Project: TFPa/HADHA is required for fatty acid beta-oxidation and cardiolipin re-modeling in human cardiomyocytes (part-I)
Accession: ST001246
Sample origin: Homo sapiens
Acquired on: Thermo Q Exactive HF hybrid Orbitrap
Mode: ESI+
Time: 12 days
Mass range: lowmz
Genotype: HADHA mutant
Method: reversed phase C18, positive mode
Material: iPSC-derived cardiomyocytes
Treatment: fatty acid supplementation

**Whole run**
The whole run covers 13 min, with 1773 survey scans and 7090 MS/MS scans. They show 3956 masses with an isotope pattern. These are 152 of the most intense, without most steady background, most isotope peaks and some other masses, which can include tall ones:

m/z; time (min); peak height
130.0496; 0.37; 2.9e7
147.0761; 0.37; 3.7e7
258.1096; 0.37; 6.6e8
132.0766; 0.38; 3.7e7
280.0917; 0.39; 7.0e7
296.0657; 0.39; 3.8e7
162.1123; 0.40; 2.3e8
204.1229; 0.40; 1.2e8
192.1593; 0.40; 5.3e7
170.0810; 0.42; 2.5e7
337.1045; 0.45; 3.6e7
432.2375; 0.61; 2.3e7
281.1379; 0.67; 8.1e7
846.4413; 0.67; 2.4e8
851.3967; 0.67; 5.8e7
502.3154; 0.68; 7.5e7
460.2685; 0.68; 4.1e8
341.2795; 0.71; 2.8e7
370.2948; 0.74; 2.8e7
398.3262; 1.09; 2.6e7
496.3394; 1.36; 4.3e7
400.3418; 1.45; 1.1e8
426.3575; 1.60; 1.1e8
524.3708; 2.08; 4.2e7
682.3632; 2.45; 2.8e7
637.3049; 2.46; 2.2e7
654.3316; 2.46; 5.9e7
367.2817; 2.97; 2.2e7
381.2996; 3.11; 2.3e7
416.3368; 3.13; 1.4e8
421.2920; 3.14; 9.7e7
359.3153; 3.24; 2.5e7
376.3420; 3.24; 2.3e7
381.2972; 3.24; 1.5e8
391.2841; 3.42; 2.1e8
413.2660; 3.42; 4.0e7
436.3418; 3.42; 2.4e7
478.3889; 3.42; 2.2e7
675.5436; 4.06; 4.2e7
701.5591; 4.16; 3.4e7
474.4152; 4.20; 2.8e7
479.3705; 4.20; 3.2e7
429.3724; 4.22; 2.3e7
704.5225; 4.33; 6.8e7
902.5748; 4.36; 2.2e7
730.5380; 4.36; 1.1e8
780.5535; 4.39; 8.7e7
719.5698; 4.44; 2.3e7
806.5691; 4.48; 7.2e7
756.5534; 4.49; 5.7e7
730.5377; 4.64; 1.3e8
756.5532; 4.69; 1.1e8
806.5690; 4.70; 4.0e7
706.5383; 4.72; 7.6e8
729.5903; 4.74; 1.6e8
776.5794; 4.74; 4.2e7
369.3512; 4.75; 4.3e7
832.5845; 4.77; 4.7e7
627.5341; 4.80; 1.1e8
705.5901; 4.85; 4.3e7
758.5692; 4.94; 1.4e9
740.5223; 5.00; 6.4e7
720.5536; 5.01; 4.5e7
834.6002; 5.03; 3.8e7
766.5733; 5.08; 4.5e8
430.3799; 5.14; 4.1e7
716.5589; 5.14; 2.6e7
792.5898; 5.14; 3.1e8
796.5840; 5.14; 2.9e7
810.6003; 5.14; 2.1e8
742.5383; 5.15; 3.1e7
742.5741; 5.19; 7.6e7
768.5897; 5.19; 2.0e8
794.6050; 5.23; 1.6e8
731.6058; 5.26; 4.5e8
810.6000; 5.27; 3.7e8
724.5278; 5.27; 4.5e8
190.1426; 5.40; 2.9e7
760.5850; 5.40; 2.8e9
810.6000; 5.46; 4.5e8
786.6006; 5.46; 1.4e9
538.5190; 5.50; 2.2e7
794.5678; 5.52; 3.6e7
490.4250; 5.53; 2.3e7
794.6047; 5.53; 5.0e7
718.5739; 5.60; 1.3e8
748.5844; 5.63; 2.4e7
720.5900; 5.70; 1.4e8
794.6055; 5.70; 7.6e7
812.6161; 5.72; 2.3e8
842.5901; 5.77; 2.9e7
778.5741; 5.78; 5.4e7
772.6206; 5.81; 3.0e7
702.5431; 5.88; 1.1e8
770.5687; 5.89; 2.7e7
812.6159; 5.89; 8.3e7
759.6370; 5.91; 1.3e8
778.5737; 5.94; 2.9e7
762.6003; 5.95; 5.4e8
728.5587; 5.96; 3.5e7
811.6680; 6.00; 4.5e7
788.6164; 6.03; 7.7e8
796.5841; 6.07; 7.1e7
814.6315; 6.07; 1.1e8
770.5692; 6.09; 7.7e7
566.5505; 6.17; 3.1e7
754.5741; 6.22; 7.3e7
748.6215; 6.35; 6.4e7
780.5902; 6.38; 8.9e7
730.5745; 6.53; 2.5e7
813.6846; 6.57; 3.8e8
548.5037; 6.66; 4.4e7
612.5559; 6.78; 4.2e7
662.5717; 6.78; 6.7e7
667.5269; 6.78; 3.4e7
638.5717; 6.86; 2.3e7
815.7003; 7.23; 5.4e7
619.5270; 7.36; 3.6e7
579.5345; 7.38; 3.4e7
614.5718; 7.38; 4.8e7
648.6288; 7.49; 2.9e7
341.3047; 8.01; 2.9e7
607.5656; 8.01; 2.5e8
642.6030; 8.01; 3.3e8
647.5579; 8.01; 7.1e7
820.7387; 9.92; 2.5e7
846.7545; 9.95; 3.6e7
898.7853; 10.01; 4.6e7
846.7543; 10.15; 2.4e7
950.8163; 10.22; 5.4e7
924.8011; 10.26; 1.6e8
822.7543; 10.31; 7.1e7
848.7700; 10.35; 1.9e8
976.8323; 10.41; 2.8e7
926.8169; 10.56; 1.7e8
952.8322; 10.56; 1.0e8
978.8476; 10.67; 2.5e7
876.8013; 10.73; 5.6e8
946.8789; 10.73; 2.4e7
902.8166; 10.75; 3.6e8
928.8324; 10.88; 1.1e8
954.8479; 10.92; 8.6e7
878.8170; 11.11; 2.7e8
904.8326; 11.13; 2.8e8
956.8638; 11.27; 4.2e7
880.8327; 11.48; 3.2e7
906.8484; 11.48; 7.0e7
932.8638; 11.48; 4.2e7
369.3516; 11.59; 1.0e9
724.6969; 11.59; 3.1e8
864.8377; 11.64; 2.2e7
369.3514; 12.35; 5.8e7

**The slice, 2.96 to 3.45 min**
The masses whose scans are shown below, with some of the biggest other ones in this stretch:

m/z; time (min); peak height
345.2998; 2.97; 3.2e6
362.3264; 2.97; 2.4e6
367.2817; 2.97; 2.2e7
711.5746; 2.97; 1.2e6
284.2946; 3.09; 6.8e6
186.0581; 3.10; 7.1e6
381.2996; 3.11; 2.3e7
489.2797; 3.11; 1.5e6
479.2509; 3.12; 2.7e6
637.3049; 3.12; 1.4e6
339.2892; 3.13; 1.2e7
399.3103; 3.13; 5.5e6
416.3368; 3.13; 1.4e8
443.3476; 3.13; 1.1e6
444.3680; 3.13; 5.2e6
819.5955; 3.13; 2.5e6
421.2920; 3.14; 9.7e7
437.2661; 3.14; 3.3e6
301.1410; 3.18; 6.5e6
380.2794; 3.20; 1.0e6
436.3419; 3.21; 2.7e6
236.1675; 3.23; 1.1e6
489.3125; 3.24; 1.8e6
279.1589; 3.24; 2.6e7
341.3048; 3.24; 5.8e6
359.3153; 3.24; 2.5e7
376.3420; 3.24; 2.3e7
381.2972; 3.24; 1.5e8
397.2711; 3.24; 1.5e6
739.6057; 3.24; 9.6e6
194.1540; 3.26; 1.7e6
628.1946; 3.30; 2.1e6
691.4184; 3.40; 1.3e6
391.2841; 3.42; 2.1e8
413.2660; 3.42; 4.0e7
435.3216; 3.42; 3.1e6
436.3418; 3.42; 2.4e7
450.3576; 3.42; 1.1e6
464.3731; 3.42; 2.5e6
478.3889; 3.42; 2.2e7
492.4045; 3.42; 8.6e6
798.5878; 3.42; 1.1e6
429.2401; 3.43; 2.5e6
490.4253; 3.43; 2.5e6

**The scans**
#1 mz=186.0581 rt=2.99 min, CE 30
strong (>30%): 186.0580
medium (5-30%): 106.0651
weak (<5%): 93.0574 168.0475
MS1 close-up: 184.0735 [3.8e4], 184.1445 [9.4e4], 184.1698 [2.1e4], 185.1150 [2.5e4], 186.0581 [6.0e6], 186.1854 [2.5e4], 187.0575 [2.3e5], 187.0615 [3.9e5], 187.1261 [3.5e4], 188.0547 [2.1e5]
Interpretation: Ion formula probably C8H12NO2S+. This spectrum alone may not be enough to confirm it. Estimated probability 0.81.
Peak assignments:
  93.0574 = C6H7N+•
  106.0651 = C7H8N+
  168.0475 = C8H10NOS+
  186.0580 = C8H12NO2S+ precursor

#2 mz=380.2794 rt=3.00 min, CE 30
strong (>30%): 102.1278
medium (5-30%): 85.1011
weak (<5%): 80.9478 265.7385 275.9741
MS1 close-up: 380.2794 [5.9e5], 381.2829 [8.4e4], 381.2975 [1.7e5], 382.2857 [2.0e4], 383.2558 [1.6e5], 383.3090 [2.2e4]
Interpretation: Ion formula probably C22H38NO4+. Estimated probability 0.82.
Peak assignments:
  85.1011 = C6H13+
  102.1278 = C6H16N+

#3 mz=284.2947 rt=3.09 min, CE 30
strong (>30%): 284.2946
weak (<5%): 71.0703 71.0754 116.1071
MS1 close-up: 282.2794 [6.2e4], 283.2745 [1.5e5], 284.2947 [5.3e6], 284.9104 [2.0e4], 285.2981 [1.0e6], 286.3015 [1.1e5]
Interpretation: Ion formula probably C18H38NO+.

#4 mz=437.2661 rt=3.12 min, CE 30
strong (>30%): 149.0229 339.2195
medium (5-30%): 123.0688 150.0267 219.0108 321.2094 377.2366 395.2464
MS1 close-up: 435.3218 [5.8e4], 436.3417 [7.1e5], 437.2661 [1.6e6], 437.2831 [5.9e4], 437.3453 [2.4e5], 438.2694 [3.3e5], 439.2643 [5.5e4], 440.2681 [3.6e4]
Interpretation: Ion formula C23H42KO5+; adduct and structure open. This ion alone may not settle the call.

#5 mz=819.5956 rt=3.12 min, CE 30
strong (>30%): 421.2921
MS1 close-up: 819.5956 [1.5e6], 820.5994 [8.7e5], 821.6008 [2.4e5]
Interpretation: Elutes with scan 4, and the two masses fit one molecule, C23H42O5, as [M+K]+ there and [2M+Na]+ here. So this ion is probably C46H84NaO10+.
Peak assignments:
  421.2921 = C23H42NaO5+

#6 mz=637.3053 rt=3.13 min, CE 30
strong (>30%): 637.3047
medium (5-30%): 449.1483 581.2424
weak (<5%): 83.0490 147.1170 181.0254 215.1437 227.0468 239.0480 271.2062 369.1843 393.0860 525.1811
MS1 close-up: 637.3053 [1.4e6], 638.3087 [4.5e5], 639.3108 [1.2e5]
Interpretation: Ion formula probably C33H51O8P2+. Estimated probability 0.61.
Candidates for C33H50O8P2 [M+H]+, with the chance of each:
  41% CC(C)(C)c1ccc(OP2(=O)OCC3(CO2)COP(=O)(Oc2ccc(C(C)(C)C)cc2C(C)(C)C)OC3)c(C(C)(C)C)c1
  59% not listed
Peak assignments:
  83.0490 = C5H7O+
  147.1170 = C11H15+
  215.1437 = C15H19O+
  271.2062 = C19H27O+
  393.0860 = C15H23O8P2+
  449.1483 = C19H31O8P2+
  525.1811 = C25H35O8P2+
  581.2424 = C29H43O8P2+
  637.3047 = C33H51O8P2+ precursor

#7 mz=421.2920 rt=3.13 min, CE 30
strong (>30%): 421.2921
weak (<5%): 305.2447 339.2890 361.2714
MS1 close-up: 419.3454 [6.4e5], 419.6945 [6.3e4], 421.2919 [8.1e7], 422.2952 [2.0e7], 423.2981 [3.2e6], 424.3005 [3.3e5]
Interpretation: Elutes with scan 4, and together they fit one molecule, C23H42O5, as [M+K]+ there and [M+Na]+ here. The ion is then C23H42NaO5+.
Peak assignments:
  305.2447 = C18H34NaO2+
  339.2890 = C21H39O3+
  361.2714 = C21H38NaO3+
  421.2921 = C23H42NaO5+ precursor

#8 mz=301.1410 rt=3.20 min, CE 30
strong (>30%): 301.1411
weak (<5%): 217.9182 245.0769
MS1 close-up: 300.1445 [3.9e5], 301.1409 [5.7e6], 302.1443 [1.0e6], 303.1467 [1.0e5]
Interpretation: Ion formula C16H22NaO4+; adduct and structure open. This scan alone may not settle the call.

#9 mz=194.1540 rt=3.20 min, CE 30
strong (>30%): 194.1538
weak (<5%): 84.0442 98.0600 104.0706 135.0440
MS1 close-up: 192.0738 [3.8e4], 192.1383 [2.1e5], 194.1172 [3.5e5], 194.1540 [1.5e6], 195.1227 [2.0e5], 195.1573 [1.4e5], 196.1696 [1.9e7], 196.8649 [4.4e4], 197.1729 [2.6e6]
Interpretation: Ion formula probably C12H20NO+. This spectrum alone may not be enough to confirm it.

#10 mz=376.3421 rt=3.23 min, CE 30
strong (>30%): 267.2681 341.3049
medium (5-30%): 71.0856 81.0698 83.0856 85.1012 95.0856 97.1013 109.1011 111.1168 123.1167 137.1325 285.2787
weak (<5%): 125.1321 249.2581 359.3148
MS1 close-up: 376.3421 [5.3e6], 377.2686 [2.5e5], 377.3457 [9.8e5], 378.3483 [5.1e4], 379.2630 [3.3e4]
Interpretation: [M+NH4]+ of MG 18:0, C21H42O4; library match, given at the level the spectrum supports.
Peak assignments:
  71.0856 = C5H11+
  81.0698 = C6H9+
  83.0856 = C6H11+
  85.1012 = C6H13+
  95.0856 = C7H11+
  97.1013 = C7H13+
  109.1011 = C8H13+
  111.1168 = C8H15+
  123.1167 = C9H15+
  125.1321 = C9H17+
  137.1325 = C10H17+
  249.2581 = C18H33+
  267.2681 = C18H35O+
  285.2787 = C18H37O2+
  341.3049 = C21H41O3+

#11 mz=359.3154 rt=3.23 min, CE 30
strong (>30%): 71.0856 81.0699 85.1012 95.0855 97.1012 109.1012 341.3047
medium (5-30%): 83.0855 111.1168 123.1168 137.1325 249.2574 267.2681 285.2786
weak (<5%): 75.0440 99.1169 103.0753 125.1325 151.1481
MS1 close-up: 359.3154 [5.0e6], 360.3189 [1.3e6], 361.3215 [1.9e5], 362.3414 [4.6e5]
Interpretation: Appears at about the same time as scan 10, and together they fit one molecule, C21H42O4, as [M+NH4]+ there and [M+H]+ here. Level 3: C21H42O4 | [M+H]+ | MG 18:0 or isomer. Branching and the place of the chain on the backbone are not determined.
Peak assignments:
  71.0856 = C5H11+
  75.0440 = C3H7O2+
  81.0699 = C6H9+
  83.0855 = C6H11+
  85.1012 = C6H13+
  95.0855 = C7H11+
  97.1012 = C7H13+
  99.1169 = C7H15+
  103.0753 = C5H11O2+
  109.1012 = C8H13+
  111.1168 = C8H15+
  123.1168 = C9H15+
  125.1325 = C9H17+
  137.1325 = C10H17+
  151.1481 = C11H19+
  249.2574 = C18H33+
  267.2681 = C18H35O+
  285.2786 = C18H37O2+
  341.3047 = C21H41O3+

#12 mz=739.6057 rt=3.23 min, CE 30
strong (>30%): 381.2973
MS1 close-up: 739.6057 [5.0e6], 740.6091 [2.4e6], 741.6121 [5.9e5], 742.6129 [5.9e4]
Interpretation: Appears at about the same time as scan 10, and the two masses fit one molecule, C21H42O4, as [M+NH4]+ there and [2M+Na]+ here. So this ion is probably C42H84NaO8+.
Peak assignments:
  381.2973 = C21H42NaO4+

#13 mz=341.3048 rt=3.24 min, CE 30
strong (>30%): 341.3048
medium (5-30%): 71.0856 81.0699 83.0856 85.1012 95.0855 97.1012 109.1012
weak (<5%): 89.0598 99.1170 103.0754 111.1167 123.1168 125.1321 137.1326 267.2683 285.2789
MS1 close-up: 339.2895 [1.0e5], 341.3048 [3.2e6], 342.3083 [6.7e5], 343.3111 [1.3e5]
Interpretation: Appears at about the same time as scan 10, and the two masses fit one molecule, C21H42O4, as [M+NH4]+ there and [M+H-H2O]+ here. The ion is then C21H41O3+.
Peak assignments:
  71.0856 = C5H11+
  81.0699 = C6H9+
  83.0856 = C6H11+
  85.1012 = C6H13+
  95.0855 = C7H11+
  97.1012 = C7H13+
  99.1170 = C7H15+
  103.0754 = C5H11O2+
  109.1012 = C8H13+
  111.1167 = C8H15+
  123.1168 = C9H15+
  137.1326 = C10H17+
  267.2683 = C18H35O+
  285.2789 = C18H37O2+
  341.3048 = C21H41O3+ precursor

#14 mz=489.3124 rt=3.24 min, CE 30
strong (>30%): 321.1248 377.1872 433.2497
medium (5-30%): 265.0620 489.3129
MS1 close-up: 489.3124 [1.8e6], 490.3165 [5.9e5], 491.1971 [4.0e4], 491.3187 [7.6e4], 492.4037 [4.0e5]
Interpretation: C29H46O4P+; most likely C29H45O4P as [M+H]+. No structure assigned. Estimated probability 0.95. Likely class: Organic phosphoric acids and derivatives.
Peak assignments:
  265.0620 = C13H14O4P+
  321.1248 = C17H22O4P+
  377.1872 = C21H30O4P+
  433.2497 = C25H38O4P+
  489.3129 = C29H46O4P+ precursor

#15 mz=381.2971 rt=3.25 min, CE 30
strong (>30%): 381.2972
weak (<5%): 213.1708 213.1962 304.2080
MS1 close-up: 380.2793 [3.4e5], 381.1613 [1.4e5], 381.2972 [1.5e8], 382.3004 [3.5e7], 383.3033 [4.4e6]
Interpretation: Comes out with scan 10, and the two masses fit one molecule, C21H42O4, as [M+NH4]+ there and [M+Na]+ here. The ion is then C21H42NaO4+.

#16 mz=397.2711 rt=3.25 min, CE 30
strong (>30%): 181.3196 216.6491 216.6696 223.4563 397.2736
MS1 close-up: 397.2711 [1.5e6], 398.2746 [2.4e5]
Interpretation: Comes out with scan 10, and together they fit one molecule, C21H42O4, as [M+NH4]+ there and [M+K]+ here. The ion is then C21H42KO4+.

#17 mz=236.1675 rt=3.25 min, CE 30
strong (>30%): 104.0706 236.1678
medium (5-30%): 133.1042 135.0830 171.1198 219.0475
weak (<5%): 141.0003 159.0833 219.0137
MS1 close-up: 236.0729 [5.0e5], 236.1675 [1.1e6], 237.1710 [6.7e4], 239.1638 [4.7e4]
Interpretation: Formula candidates: C11H26NO2S+, score 0.59. Under C11H26NO2S+: assigned ions: 171.1198 C10H19S+, 135.0830 C6H15OS+, 133.1042 C7H17S+, 104.0706 C4H10NO2+. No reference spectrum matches.

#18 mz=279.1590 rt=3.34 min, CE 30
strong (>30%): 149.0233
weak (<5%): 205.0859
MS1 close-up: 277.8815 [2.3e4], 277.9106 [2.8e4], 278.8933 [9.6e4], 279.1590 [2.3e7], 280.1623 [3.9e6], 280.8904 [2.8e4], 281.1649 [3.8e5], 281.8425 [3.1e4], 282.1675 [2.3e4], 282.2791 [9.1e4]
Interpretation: C16H23O4+; most likely C16H22O4 as [M+H]+. No structure assigned. Estimated probability 0.77. Likely class: Benzene and substituted derivatives.
Candidates for C16H22O4 [M+H]+, with the chance of each:
  44% Dibutyl phthalate, CCCCOC(=O)c1ccccc1C(=O)OCCCC
  10% Diisobutyl phthalate, CC(C)COC(=O)c1ccccc1C(=O)OCC(C)C
  7% Octyl hydrogen phthalate, CCCCCCCCOC(=O)c1ccccc1C(=O)O
  39% not listed
Peak assignments:
  149.0233 = C8H5O3+

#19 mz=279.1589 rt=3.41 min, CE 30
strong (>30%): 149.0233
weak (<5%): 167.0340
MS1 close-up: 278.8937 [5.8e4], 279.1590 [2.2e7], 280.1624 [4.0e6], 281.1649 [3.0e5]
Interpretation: Tentatively MEHP, CCCCC(CC)COC(=O)c1ccccc1C(=O)O (C16H22O4, [M+H]+). Estimated probability 0.66.
Candidates for C16H22O4 [M+H]+, with the chance of each:
  66% MEHP, CCCCC(CC)COC(=O)c1ccccc1C(=O)O
  4% Octyl hydrogen phthalate, CCCCCCCCOC(=O)c1ccccc1C(=O)O
  30% not listed
Peak assignments:
  149.0233 = C8H5O3+

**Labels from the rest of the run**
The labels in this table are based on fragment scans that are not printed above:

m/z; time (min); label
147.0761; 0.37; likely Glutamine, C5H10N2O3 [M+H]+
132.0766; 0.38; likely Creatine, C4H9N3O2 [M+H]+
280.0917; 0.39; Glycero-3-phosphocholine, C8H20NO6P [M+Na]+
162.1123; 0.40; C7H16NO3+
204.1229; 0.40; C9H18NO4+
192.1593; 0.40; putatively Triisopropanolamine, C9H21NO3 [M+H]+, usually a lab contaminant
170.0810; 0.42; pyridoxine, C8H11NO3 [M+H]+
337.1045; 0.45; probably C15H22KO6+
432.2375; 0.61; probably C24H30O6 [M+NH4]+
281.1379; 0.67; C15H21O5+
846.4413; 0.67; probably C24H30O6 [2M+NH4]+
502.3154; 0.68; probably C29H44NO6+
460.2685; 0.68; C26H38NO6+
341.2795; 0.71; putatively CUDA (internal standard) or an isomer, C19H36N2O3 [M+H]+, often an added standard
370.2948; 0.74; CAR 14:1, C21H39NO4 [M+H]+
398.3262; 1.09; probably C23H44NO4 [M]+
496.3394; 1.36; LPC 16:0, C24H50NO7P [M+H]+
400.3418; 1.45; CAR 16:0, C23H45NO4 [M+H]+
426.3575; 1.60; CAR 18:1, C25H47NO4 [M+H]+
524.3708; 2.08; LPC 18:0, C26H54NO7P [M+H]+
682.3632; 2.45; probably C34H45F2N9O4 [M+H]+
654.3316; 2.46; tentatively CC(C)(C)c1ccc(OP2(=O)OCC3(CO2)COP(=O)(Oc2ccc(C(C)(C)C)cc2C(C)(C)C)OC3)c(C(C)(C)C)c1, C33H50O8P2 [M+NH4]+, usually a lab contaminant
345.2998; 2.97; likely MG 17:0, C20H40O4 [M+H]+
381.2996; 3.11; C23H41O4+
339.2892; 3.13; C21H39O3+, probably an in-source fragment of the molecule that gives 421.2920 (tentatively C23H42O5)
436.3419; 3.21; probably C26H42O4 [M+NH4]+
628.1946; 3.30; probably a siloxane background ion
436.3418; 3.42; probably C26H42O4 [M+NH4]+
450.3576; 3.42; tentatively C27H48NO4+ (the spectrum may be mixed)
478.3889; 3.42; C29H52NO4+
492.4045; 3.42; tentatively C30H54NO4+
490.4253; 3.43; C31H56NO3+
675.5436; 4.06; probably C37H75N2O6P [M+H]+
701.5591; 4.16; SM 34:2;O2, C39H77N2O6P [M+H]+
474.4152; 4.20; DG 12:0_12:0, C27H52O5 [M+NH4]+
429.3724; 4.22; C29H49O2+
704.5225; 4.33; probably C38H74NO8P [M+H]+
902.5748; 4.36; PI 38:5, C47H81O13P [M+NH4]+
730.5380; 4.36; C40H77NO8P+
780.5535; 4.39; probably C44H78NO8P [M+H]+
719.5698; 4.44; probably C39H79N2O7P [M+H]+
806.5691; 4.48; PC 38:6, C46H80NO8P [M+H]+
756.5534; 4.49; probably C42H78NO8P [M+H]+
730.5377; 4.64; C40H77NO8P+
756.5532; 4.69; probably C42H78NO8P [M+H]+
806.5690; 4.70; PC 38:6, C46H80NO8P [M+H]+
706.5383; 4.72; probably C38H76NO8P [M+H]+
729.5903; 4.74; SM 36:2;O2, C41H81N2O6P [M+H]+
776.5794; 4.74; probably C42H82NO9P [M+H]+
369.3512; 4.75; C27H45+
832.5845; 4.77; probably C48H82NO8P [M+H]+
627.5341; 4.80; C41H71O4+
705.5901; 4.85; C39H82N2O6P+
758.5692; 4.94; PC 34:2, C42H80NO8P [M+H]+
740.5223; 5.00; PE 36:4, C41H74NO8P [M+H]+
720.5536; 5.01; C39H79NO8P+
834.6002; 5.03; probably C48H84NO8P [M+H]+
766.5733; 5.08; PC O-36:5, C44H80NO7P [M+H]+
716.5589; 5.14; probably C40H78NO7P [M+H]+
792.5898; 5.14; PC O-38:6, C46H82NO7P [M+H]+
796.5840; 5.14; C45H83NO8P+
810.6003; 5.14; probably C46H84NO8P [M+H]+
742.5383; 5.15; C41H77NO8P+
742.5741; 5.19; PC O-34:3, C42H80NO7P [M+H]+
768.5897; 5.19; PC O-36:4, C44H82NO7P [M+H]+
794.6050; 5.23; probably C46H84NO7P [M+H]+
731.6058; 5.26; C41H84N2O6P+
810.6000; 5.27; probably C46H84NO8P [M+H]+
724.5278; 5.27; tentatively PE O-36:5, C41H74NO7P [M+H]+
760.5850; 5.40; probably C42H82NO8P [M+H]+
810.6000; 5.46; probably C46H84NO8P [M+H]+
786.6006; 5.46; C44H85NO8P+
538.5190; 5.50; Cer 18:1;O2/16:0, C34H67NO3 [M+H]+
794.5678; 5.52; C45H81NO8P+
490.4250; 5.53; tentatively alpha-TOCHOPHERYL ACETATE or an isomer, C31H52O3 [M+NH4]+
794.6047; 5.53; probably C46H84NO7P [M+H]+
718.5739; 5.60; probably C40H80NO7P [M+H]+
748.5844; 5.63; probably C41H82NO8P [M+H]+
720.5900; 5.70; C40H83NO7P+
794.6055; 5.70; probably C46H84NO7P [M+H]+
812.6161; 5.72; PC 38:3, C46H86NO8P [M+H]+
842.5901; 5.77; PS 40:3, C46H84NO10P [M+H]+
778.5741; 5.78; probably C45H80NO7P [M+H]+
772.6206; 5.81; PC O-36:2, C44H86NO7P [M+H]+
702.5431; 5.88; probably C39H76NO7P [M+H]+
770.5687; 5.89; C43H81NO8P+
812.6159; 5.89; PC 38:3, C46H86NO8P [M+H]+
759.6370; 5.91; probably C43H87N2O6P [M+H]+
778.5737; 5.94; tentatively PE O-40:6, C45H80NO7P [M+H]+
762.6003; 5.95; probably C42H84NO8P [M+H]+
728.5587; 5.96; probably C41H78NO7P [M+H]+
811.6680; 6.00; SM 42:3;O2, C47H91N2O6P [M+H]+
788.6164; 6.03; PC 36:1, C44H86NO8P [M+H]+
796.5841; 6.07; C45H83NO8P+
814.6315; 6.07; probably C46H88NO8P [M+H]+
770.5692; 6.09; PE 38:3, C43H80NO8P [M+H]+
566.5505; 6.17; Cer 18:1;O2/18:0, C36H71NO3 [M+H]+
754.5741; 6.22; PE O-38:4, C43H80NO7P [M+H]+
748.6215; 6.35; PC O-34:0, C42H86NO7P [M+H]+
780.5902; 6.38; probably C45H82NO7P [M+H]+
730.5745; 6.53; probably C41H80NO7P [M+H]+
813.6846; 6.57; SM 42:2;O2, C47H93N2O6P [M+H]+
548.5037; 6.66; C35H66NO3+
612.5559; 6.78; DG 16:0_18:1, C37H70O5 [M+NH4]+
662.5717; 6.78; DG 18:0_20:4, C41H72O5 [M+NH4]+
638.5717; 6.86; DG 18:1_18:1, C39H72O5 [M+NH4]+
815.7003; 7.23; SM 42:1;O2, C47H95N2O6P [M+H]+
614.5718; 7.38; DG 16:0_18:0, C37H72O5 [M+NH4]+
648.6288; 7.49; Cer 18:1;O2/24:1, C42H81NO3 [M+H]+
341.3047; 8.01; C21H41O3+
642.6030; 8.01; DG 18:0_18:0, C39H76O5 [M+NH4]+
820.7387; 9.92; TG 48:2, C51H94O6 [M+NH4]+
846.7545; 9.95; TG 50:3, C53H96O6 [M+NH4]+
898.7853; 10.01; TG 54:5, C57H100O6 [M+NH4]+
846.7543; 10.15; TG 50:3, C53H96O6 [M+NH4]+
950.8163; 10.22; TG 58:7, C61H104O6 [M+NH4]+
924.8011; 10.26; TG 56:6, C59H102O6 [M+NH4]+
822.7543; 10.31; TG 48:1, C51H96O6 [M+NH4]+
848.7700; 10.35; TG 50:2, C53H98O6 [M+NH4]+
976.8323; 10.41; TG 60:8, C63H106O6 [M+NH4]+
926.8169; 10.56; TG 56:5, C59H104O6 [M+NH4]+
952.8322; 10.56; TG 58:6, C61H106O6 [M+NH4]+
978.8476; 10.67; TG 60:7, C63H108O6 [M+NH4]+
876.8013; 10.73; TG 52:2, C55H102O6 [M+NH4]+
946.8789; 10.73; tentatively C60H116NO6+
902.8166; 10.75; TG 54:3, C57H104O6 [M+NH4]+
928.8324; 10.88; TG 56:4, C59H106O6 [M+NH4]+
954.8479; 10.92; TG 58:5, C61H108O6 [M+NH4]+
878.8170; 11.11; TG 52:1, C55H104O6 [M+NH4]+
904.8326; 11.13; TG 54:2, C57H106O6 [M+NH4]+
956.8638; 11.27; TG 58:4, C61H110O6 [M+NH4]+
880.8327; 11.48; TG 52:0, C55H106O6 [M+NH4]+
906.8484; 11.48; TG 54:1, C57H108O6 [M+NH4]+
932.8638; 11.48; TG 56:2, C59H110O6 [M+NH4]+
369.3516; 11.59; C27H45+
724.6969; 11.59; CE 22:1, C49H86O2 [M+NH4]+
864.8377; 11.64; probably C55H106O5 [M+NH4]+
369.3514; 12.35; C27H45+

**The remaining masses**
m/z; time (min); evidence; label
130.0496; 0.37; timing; probably [M+H-NH3]+ of the molecule that gives 147.0761 (likely Glutamine)
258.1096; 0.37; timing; probably [M+H]+ of the molecule that gives 280.0917 (Glycero-3-phosphocholine)
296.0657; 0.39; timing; probably [M+K]+ of the molecule that gives 280.0917 (Glycero-3-phosphocholine)
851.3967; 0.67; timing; probably [2M+Na]+ of the molecule that gives 846.4413 (C24H30O6)
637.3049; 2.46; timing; probably [M+H]+ of the molecule that gives 654.3316 (C33H50O8P2), usually a lab contaminant
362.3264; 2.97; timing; probably [M+NH4]+ of the molecule that gives 345.2998 (likely MG 17:0)
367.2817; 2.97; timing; probably [M+Na]+ of the molecule that gives 345.2998 (likely MG 17:0)
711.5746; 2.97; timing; probably [2M+Na]+ of the molecule that gives 345.2998 (likely MG 17:0)
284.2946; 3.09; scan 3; tentatively C18H38NO+
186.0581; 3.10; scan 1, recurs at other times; tentatively C8H12NO2S+ (perhaps background, or a peak's tail)
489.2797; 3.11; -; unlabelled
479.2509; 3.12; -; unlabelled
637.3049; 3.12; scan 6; tentatively C33H51O8P2+
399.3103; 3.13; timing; probably [M+H]+ of the molecule that gives 421.2920 (tentatively C23H42O5)
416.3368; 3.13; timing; probably [M+NH4]+ of the molecule that gives 421.2920 (tentatively C23H42O5)
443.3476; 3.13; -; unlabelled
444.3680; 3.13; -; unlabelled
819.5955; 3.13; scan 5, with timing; probably [2M+Na]+ of the molecule that gives 421.2920 (tentatively C23H42O5)
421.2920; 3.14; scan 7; tentatively C23H42NaO5+, which with 399.3103, 416.3368, 437.2661, 819.5955 and 339.2892 fits [M+Na]+ of C23H42O5
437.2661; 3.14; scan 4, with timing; probably [M+K]+ of the molecule that gives 421.2920 (tentatively C23H42O5)
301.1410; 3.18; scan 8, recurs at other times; probably C16H22NaO4+ (perhaps background, or a peak's tail)
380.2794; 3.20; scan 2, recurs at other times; tentatively C22H38NO4+ (perhaps background, or a peak's tail)
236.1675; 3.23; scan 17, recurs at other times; unlabelled (perhaps background, or a peak's tail)
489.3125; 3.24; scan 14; probably C29H45O4P [M+H]+
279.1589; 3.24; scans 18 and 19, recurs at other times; tentatively MEHP, C16H22O4 [M+H]+, usually a lab contaminant (perhaps background, or a peak's tail)
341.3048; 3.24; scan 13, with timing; probably [M+H-H2O]+ of the molecule that gives 376.3420 (putatively MG 18:0)
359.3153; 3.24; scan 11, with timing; probably [M+H]+ of the molecule that gives 376.3420 (putatively MG 18:0)
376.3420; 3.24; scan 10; putatively MG 18:0, C21H42O4 [M+NH4]+
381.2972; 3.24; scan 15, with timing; probably [M+Na]+ of the molecule that gives 376.3420 (putatively MG 18:0)
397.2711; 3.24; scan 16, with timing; probably [M+K]+ of the molecule that gives 376.3420 (putatively MG 18:0)
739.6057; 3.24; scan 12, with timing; probably [2M+Na]+ of the molecule that gives 376.3420 (putatively MG 18:0)
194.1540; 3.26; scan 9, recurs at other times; tentatively C12H20NO+ (perhaps background, or a peak's tail)
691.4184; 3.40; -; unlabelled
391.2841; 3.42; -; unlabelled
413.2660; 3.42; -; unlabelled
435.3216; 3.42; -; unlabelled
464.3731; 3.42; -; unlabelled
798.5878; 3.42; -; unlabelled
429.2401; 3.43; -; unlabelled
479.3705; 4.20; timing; probably [M+Na]+ of the molecule that gives 474.4152 (DG 12:0_12:0)
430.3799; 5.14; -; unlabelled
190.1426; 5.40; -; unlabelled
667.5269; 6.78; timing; probably [M+Na]+ of the molecule that gives 662.5717 (DG 18:0_20:4)
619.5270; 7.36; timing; probably [M+Na]+ of the molecule that gives 614.5718 (DG 16:0_18:0)
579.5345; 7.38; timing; probably [M+H-H2O]+ of the molecule that gives 614.5718 (DG 16:0_18:0)
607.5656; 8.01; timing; probably [M+H-H2O]+ of the molecule that gives 642.6030 (DG 18:0_18:0)
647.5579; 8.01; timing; probably [M+Na]+ of the molecule that gives 642.6030 (DG 18:0_18:0)

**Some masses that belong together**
- At 0.37 min, 2 masses probably come from one molecule, likely Glutamine (C5H10N2O3): 147.0761 [M+H]+ and 130.0496 [M+H-NH3]+.
- At 0.39 min, 3 masses probably come from one molecule, Glycero-3-phosphocholine (C8H20NO6P): 280.0917 [M+Na]+, 258.1096 [M+H]+ and 296.0657 [M+K]+.
- At 0.67 min, 2 masses probably come from one molecule, C24H30O6: 846.4413 [2M+NH4]+ and 851.3967 [2M+Na]+.
- At 2.46 min, 2 masses probably come from one molecule, tentatively CC(C)(C)c1ccc(OP2(=O)OCC3(CO2)COP(=O)(Oc2ccc(C(C)(C)C)cc2C(C)(C)C)OC3)c(C(C)(C)C)c1 (C33H50O8P2), usually a lab contaminant: 654.3316 [M+NH4]+ and 637.3049 [M+H]+.
- At 2.97 min, 4 masses probably come from one molecule, likely MG 17:0 (C20H40O4): 345.2998 [M+H]+, 367.2817 [M+Na]+, 362.3264 [M+NH4]+ and 711.5746 [2M+Na]+.
- At 3.14 min, 6 masses probably come from one molecule, C23H42O5: 421.2920 [M+Na]+, 399.3103 [M+H]+, 416.3368 [M+NH4]+, 437.2661 [M+K]+, 819.5955 [2M+Na]+ and 339.2892 fragment.
- At 3.24 min, 6 masses probably come from one molecule, putatively MG 18:0 (C21H42O4): 376.3420 [M+NH4]+, 359.3153 [M+H]+, 381.2972 [M+Na]+, 397.2711 [M+K]+, 341.3048 [M+H-H2O]+ and 739.6057 [2M+Na]+.
- At 4.20 min, 2 masses probably come from one molecule, DG 12:0_12:0 (C27H52O5): 474.4152 [M+NH4]+ and 479.3705 [M+Na]+.
- At 6.78 min, 2 masses probably come from one molecule, DG 18:0_20:4 (C41H72O5): 662.5717 [M+NH4]+ and 667.5269 [M+Na]+.
- At 7.38 min, 3 masses probably come from one molecule, DG 16:0_18:0 (C37H72O5): 614.5718 [M+NH4]+, 619.5270 [M+Na]+ and 579.5345 [M+H-H2O]+.
- At 8.01 min, 3 masses probably come from one molecule, DG 18:0_18:0 (C39H76O5): 642.6030 [M+NH4]+, 647.5579 [M+Na]+ and 607.5656 [M+H-H2O]+.